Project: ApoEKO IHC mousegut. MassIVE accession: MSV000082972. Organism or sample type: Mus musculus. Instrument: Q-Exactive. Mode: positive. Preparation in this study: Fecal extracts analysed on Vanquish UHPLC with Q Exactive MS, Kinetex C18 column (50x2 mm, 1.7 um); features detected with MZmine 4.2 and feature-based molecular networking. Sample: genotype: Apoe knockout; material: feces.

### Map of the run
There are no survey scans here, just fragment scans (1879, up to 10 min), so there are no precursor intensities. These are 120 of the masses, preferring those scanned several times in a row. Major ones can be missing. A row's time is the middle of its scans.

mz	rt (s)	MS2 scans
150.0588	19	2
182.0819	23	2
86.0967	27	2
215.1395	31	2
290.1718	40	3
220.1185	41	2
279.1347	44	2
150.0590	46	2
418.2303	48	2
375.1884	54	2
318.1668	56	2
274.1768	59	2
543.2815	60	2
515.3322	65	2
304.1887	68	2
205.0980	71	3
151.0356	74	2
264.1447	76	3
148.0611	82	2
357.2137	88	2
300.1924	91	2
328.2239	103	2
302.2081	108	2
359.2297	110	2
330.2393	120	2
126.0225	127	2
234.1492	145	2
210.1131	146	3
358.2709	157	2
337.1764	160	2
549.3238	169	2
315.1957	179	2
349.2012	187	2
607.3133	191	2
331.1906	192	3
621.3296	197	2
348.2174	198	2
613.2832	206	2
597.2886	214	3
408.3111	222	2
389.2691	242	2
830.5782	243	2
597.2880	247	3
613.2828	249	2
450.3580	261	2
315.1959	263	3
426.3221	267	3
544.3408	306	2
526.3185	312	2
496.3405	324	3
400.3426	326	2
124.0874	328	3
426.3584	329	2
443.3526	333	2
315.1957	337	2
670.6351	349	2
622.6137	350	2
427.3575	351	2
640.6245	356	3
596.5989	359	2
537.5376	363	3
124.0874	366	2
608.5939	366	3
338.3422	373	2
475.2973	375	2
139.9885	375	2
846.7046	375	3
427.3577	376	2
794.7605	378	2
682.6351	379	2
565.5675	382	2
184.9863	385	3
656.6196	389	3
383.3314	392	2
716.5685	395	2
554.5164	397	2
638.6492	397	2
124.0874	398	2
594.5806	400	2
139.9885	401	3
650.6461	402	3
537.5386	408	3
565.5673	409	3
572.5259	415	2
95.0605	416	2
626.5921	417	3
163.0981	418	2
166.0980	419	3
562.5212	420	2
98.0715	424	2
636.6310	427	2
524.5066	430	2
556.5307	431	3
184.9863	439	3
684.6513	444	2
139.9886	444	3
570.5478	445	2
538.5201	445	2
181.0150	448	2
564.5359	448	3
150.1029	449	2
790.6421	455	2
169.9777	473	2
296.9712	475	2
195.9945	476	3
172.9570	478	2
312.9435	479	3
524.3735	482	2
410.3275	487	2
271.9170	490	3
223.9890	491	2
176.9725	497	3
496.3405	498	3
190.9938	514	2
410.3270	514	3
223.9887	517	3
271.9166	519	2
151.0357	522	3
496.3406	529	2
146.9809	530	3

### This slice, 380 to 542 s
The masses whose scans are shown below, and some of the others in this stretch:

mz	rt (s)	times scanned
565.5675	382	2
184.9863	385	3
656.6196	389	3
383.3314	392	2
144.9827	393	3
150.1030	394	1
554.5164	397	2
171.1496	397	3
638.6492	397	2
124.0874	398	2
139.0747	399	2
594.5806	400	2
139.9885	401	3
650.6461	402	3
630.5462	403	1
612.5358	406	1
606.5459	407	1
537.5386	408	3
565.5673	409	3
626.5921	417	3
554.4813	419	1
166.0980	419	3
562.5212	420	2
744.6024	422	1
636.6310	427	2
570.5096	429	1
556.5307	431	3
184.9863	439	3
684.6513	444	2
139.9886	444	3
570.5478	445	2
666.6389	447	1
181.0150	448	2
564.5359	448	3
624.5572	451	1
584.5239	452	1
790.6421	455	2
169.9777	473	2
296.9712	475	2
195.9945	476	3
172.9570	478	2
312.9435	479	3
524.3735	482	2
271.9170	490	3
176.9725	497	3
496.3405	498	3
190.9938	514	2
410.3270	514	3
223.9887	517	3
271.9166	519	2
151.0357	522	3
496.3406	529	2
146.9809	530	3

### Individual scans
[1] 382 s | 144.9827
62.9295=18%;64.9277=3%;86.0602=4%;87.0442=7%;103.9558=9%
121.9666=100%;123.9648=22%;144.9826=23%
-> Reads as inorganic or metal-containing ion. Confidence 0.80.

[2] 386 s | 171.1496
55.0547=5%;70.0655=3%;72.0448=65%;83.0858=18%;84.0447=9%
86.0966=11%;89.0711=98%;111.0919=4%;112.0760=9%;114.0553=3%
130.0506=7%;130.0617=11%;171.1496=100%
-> Likely formula C9H18N2O ([M+H]+, ion C9H19N2O+). Confidence 0.90.
Annotated peaks:
  m/z 171.1496 C9H19N2O+ (precursor)
  m/z 112.0760 C6H10NO+ (C3H9N lost)
  m/z 89.0711 C3H9N2O+ (C6H10 lost)
  m/z 86.0966 C5H12N+ (C4H7NO lost)
  m/z 84.0447 C4H6NO+ (C5H13N lost)
  m/z 83.0858 C6H11+ (C3H8N2O lost)
  m/z 72.0448 C3H6NO+ (C6H13N lost)
  m/z 55.0547 C4H7+
Structure candidates for C9H18N2O [M+H]+, most likely first:
  45% 3-Cyclohexyl-1,1-dimethylurea, CN(C)C(=O)NC1CCCCC1
  55% not listed

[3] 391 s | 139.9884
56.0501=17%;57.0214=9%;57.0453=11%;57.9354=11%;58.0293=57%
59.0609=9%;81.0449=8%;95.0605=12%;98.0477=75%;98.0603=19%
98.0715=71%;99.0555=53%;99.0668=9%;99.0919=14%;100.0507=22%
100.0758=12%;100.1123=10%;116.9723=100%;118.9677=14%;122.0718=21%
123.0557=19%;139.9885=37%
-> Formula: undetermined. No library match.

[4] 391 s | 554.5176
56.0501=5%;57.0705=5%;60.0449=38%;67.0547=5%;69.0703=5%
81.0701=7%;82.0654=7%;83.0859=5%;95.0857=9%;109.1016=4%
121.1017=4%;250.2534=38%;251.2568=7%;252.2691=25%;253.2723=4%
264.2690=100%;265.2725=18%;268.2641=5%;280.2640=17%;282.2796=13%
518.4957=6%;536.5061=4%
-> Probably Cer 34:1;O3, C34H67NO4, as [M+H]+. Confidence 0.84.
Annotated peaks:
  m/z 536.5061 C34H66NO3+ (H2O lost)
  m/z 518.4957 C34H64NO2+ (2 H2O lost)
  m/z 282.2796 C18H36NO+
  m/z 280.2640 C18H34NO+
  m/z 268.2641 C17H34NO+
  m/z 264.2690 C18H34N+
  m/z 252.2691 C17H34N+
  m/z 250.2534 C17H32N+
  m/z 95.0857 C7H11+
  m/z 83.0859 C6H11+
  m/z 82.0654 C5H8N+
  m/z 81.0701 C6H9+
  m/z 69.0703 C5H9+
  m/z 67.0547 C5H7+
  m/z 60.0449 C2H6NO+
  m/z 57.0705 C4H9+
  m/z 56.0501 C3H6N+

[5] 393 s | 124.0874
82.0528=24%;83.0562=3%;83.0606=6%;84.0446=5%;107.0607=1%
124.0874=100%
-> Likely formula C6H9N3 ([M+H]+, ion C6H10N3+). Confidence 0.90.
Annotated peaks:
  m/z 124.0874 C6H10N3+ (precursor)
  m/z 107.0607 C6H7N2+ (NH3 lost)
  m/z 83.0606 C4H7N2+ (C2H3N lost)
Structure candidates for C6H9N3 [M+H]+, most likely first:
  5% 6-methyl-7,7a-dihydro-1H-imidazo[1,2-b]pyrazole, CC1=NN2C=CNC2C1
  4% Ampyzine, CN(C)c1cnccn1
  4% N-(2H-pyrimidin-1-yl)ethanimine, CC=NN1C=CC=NC1
  87% not listed

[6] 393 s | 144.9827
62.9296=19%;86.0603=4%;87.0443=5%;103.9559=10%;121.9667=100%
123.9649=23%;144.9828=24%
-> Reads as inorganic or metal-containing ion. Confidence 0.80.

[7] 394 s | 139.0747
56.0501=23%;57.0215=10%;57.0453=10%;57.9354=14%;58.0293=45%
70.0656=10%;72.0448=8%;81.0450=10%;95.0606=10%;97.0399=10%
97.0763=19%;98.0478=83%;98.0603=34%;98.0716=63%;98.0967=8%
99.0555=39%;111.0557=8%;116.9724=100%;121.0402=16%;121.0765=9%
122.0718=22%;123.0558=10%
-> Small ions: 123.0558 C6H7N2O+, 111.0557 C5H7N2O+, 99.0555 C4H7N2O+, 98.0716 C4H8N3+, 98.0603 C5H8NO+, 97.0763 C5H9N2+, 97.0399 C4H5N2O+, 95.0606 C5H7N2+, 81.0450 C4H5N2+, 72.0448 C3H6NO+, 70.0656 C4H8N+. Formula: undetermined. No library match.

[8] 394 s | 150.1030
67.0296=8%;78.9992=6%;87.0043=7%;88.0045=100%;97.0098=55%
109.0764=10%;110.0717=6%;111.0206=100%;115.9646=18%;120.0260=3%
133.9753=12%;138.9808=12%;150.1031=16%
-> Best ion formula, uncertain: C8H12N3+. The call may need more than this one scan. Much of the strong signal is not assigned to this ion.

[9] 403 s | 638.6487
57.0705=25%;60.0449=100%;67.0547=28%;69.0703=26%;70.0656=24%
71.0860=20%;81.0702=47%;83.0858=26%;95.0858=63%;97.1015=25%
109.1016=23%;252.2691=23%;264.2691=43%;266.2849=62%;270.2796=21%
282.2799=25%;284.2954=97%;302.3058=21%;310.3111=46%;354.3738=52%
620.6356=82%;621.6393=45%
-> Likely formula C41H83NO3 ([M+H]+, ion C41H84NO3+). Confidence 0.92. Likely class: Sphingolipids.
Annotated peaks:
  m/z 620.6356 C41H82NO2+ (H2O lost)
  m/z 354.3738 C23H48NO+
  m/z 310.3111 C20H40NO+
  m/z 302.3058 C18H40NO2+
  m/z 284.2954 C18H38NO+
  m/z 282.2799 C18H36NO+
  m/z 270.2796 C17H36NO+
  m/z 266.2849 C18H36N+
  m/z 264.2691 C18H34N+
  m/z 252.2691 C17H34N+
  m/z 109.1016 C8H13+
  m/z 97.1015 C7H13+
  m/z 95.0858 C7H11+
  m/z 83.0858 C6H11+
  m/z 81.0702 C6H9+
  m/z 71.0860 C5H11+
  m/z 70.0656 C4H8N+
  m/z 69.0703 C5H9+
  m/z 67.0547 C5H7+
  m/z 60.0449 C2H6NO+
  m/z 57.0705 C4H9+

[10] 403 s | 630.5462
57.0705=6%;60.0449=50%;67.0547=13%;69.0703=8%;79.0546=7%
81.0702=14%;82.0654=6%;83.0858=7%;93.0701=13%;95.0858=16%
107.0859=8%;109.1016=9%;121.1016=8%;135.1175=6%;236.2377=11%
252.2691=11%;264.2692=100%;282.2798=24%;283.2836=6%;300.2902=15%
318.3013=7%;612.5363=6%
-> Ion formula C40H72NO4+; adduct and structure open. Confidence 0.93.
Annotated peaks:
  m/z 612.5363 C40H70NO3+ (H2O lost)
  m/z 318.3013 C18H40NO3+
  m/z 300.2902 C18H38NO2+
  m/z 282.2798 C18H36NO+
  m/z 264.2692 C18H34N+
  m/z 252.2691 C17H34N+
  m/z 236.2377 C16H30N+
  m/z 135.1175 C10H15+
  m/z 121.1016 C9H13+
  m/z 109.1016 C8H13+
  m/z 107.0859 C8H11+
  m/z 95.0858 C7H11+
  m/z 93.0701 C7H9+
  m/z 83.0858 C6H11+
  m/z 82.0654 C5H8N+
  m/z 81.0702 C6H9+
  m/z 79.0546 C6H7+
  m/z 69.0703 C5H9+
  m/z 67.0547 C5H7+
  m/z 60.0449 C2H6NO+
  m/z 57.0705 C4H9+

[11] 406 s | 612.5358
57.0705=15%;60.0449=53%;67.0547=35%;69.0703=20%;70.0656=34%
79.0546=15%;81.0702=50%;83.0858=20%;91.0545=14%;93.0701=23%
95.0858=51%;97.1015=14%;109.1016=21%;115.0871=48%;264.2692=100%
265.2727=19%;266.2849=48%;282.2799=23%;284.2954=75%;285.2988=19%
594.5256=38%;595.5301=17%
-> Level 4: C40H69NO3 | [M+H]+.
Annotated peaks:
  m/z 594.5256 C40H68NO2+ (H2O lost)
  m/z 284.2954 C18H38NO+
  m/z 282.2799 C18H36NO+
  m/z 266.2849 C18H36N+
  m/z 264.2692 C18H34N+
  m/z 109.1016 C8H13+
  m/z 97.1015 C7H13+
  m/z 95.0858 C7H11+
  m/z 93.0701 C7H9+
  m/z 91.0545 C7H7+
  m/z 83.0858 C6H11+
  m/z 81.0702 C6H9+
  m/z 79.0546 C6H7+
  m/z 70.0656 C4H8N+
  m/z 69.0703 C5H9+
  m/z 67.0547 C5H7+
  m/z 60.0449 C2H6NO+
  m/z 57.0705 C4H9+

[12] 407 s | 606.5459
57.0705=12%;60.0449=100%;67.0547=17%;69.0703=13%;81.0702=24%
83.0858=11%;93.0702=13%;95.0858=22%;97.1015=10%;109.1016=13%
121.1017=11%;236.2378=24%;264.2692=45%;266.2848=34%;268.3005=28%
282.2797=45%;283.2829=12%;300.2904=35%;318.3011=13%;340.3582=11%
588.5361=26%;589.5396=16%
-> Ion formula C38H72NO4+; adduct and structure open. Confidence 1.00.
Annotated peaks:
  m/z 588.5361 C38H70NO3+ (H2O lost)
  m/z 340.3582 C22H46NO+
  m/z 318.3011 C18H40NO3+
  m/z 300.2904 C18H38NO2+
  m/z 282.2797 C18H36NO+
  m/z 268.3005 C18H38N+
  m/z 266.2848 C18H36N+
  m/z 264.2692 C18H34N+
  m/z 236.2378 C16H30N+
  m/z 121.1017 C9H13+
  m/z 109.1016 C8H13+
  m/z 97.1015 C7H13+
  m/z 95.0858 C7H11+
  m/z 93.0702 C7H9+
  m/z 83.0858 C6H11+
  m/z 81.0702 C6H9+
  m/z 69.0703 C5H9+
  m/z 67.0547 C5H7+
  m/z 60.0449 C2H6NO+
  m/z 57.0705 C4H9+

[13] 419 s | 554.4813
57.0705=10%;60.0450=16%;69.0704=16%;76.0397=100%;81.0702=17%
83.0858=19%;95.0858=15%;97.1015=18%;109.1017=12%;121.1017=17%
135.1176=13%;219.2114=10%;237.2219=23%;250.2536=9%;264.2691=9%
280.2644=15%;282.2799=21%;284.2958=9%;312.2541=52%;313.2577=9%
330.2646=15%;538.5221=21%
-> Likely formula C33H63NO5 ([M+H]+, ion C33H64NO5+). Confidence 0.96. Likely class: Carboxylic acids and derivatives.
Annotated peaks:
  m/z 330.2646 C18H36NO4+
  m/z 312.2541 C18H34NO3+
  m/z 284.2958 C18H38NO+
  m/z 282.2799 C18H36NO+
  m/z 280.2644 C18H34NO+
  m/z 264.2691 C18H34N+
  m/z 250.2536 C17H32N+
  m/z 237.2219 C16H29O+
  m/z 219.2114 C16H27+
  m/z 135.1176 C10H15+
  m/z 121.1017 C9H13+
  m/z 109.1017 C8H13+
  m/z 97.1015 C7H13+
  m/z 95.0858 C7H11+
  m/z 83.0858 C6H11+
  m/z 81.0702 C6H9+
  m/z 76.0397 C2H6NO2+
  m/z 69.0704 C5H9+
  m/z 60.0450 C2H6NO+
  m/z 57.0705 C4H9+
Structure candidates for C33H63NO5 [M+H]+, most likely first:
  15% Topostin B-553, CCCCCCCCCCCCCC(CC(=O)NCC(=O)O)OC(=O)CCCCCCCCCCCC(C)C
  12% CC(C)CCCCCCCCCCCC(=O)OC(CCCCCCCCCCC(C)C)CC(=O)NCC(=O)O
  73% not listed

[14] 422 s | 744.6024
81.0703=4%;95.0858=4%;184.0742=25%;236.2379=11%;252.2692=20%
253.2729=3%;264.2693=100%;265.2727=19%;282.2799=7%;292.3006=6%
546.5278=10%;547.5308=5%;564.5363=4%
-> Likely formula C42H81NO9 ([M+H]+, ion C42H82NO9+). Confidence 0.97. Likely class: Sphingolipids.
Annotated peaks:
  m/z 546.5278 C36H68NO2+
  m/z 292.3006 C20H38N+
  m/z 282.2799 C18H36NO+
  m/z 264.2693 C18H34N+
  m/z 252.2692 C17H34N+
  m/z 236.2379 C16H30N+
  m/z 81.0703 C6H9+

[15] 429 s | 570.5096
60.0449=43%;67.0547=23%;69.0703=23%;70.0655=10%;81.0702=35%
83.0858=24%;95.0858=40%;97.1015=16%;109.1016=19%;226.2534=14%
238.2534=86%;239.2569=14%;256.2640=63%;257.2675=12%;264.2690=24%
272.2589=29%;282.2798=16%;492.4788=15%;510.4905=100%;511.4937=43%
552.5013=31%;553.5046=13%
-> Best ion formula, uncertain: C34H68NO5+. Confidence 0.55.
Annotated peaks:
  m/z 552.5013 C34H66NO4+ (H2O lost)
  m/z 510.4905 C32H64NO3+ (C2H4O2 lost)
  m/z 492.4788 C32H62NO2+ (C2H6O3 lost)
  m/z 282.2798 C18H36NO+
  m/z 272.2589 C16H34NO2+
  m/z 264.2690 C18H34N+
  m/z 256.2640 C16H34NO+
  m/z 238.2534 C16H32N+
  m/z 226.2534 C15H32N+
  m/z 109.1016 C8H13+
  m/z 97.1015 C7H13+
  m/z 95.0858 C7H11+
  m/z 83.0858 C6H11+
  m/z 81.0702 C6H9+
  m/z 70.0655 C4H8N+
  m/z 69.0703 C5H9+
  m/z 67.0547 C5H7+
  m/z 60.0449 C2H6NO+
Structure candidates for C34H67NO5 [M+H]+, most likely first:
  11% CCCCCCCCCCCCCCC(OC(C)=O)C(=O)NC(CO)C(O)CCCCCCCCCCCCC (in silico)
  89% not listed

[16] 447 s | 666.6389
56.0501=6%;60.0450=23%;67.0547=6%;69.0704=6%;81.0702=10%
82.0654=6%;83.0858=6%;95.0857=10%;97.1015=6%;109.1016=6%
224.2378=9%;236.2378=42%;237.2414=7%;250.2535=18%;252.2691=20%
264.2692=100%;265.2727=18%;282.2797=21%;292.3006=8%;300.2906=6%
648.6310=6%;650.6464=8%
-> Ion formula C42H84NO4+; adduct and structure open. Confidence 1.00.
Annotated peaks:
  m/z 648.6310 C42H82NO3+ (H2O lost)
  m/z 300.2906 C18H38NO2+
  m/z 292.3006 C20H38N+
  m/z 282.2797 C18H36NO+
  m/z 264.2692 C18H34N+
  m/z 252.2691 C17H34N+
  m/z 250.2535 C17H32N+
  m/z 236.2378 C16H30N+
  m/z 224.2378 C15H30N+
  m/z 109.1016 C8H13+
  m/z 97.1015 C7H13+
  m/z 95.0857 C7H11+
  m/z 83.0858 C6H11+
  m/z 82.0654 C5H8N+
  m/z 81.0702 C6H9+
  m/z 69.0704 C5H9+
  m/z 67.0547 C5H7+
  m/z 60.0450 C2H6NO+
  m/z 56.0501 C3H6N+

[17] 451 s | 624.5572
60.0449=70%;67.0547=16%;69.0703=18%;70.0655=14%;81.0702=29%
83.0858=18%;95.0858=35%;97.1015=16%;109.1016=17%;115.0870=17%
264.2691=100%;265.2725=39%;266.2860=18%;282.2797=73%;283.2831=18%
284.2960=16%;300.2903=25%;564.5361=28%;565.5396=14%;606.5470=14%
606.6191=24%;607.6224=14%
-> Likely formula C38H73NO5 ([M+H]+, ion C38H74NO5+). Confidence 0.91.
Annotated peaks:
  m/z 606.5470 C38H72NO4+ (H2O lost)
  m/z 564.5361 C36H70NO3+ (C2H4O2 lost)
  m/z 300.2903 C18H38NO2+
  m/z 284.2960 C18H38NO+
  m/z 282.2797 C18H36NO+
  m/z 266.2860 C18H36N+
  m/z 264.2691 C18H34N+
  m/z 109.1016 C8H13+
  m/z 97.1015 C7H13+
  m/z 95.0858 C7H11+
  m/z 83.0858 C6H11+
  m/z 81.0702 C6H9+
  m/z 70.0655 C4H8N+
  m/z 69.0703 C5H9+
  m/z 67.0547 C5H7+
  m/z 60.0449 C2H6NO+

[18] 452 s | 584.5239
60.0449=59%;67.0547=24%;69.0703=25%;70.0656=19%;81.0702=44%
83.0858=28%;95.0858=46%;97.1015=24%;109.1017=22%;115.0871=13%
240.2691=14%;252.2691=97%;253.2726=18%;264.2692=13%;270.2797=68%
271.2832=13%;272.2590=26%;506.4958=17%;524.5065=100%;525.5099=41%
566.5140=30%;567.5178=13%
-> Likely formula C35H69NO5 ([M+H]+, ion C35H70NO5+). Confidence 0.98.
Annotated peaks:
  m/z 566.5140 C35H68NO4+ (H2O lost)
  m/z 524.5065 C33H66NO3+ (C2H4O2 lost)
  m/z 506.4958 C33H64NO2+ (C2H6O3 lost)
  m/z 272.2590 C16H34NO2+
  m/z 270.2797 C17H36NO+
  m/z 264.2692 C18H34N+
  m/z 252.2691 C17H34N+
  m/z 240.2691 C16H34N+
  m/z 109.1017 C8H13+
  m/z 97.1015 C7H13+
  m/z 95.0858 C7H11+
  m/z 83.0858 C6H11+
  m/z 81.0702 C6H9+
  m/z 70.0656 C4H8N+
  m/z 69.0703 C5H9+
  m/z 67.0547 C5H7+
  m/z 60.0449 C2H6NO+

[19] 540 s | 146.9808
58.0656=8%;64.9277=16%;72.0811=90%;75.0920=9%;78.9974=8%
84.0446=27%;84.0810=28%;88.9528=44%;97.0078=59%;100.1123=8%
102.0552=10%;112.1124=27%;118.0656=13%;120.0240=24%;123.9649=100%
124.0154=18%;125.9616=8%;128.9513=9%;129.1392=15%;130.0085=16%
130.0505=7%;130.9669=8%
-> Formula: undetermined. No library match.

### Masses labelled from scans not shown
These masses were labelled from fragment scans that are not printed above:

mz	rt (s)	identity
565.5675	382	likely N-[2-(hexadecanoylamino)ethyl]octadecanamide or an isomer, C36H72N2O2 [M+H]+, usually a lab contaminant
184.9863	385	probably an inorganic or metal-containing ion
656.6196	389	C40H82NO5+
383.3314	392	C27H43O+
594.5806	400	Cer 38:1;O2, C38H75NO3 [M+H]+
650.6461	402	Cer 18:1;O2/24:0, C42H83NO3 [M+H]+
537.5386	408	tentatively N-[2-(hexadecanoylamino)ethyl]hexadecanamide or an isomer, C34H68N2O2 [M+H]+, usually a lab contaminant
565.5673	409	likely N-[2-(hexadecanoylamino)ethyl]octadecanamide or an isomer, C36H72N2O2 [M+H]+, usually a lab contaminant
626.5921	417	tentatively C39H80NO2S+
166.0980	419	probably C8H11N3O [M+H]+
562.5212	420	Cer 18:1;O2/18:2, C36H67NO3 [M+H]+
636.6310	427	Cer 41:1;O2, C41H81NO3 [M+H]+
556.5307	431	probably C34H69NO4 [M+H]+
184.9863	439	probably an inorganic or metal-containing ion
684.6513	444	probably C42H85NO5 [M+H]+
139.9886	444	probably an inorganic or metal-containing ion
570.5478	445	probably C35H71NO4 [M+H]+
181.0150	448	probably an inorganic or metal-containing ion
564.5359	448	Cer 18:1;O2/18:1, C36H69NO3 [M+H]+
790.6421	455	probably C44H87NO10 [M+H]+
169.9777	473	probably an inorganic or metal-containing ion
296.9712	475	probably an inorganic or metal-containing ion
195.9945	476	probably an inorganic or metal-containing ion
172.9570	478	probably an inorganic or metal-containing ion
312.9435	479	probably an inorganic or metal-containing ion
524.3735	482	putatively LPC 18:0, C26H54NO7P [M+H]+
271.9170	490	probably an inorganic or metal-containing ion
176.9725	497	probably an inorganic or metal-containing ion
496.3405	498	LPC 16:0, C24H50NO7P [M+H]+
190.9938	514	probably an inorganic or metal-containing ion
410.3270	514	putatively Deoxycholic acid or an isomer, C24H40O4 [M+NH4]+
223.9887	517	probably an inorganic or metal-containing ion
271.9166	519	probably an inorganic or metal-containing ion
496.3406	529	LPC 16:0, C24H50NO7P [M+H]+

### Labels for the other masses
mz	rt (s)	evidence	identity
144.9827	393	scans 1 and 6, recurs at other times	probably an inorganic or metal-containing ion (perhaps background, or a peak's tail)
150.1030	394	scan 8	tentatively C8H12N3+ (the spectrum may be mixed)
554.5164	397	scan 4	likely Cer 34:1;O3, C34H67NO4 [M+H]+
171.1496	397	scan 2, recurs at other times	probably C9H18N2O [M+H]+ (perhaps background, or a peak's tail)
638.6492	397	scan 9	probably C41H83NO3 [M+H]+
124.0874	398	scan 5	probably C6H9N3 [M+H]+
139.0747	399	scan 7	unassigned
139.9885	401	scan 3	unassigned
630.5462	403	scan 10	C40H72NO4+
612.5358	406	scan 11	probably C40H69NO3 [M+H]+
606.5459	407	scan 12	C38H72NO4+
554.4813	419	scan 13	probably C33H63NO5 [M+H]+
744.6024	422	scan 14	probably C42H81NO9 [M+H]+
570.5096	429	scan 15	tentatively C34H68NO5+
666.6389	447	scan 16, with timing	probably [M+H-H2O]+ of the molecule that gives 684.6513 (C42H85NO5)
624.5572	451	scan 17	probably C38H73NO5 [M+H]+
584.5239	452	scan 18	probably C35H69NO5 [M+H]+
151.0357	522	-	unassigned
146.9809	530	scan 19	unassigned

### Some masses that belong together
- At 444 s, 2 masses probably come from one molecule, C42H85NO5: 684.6513 [M+H]+ and 666.6389 [M+H-H2O]+.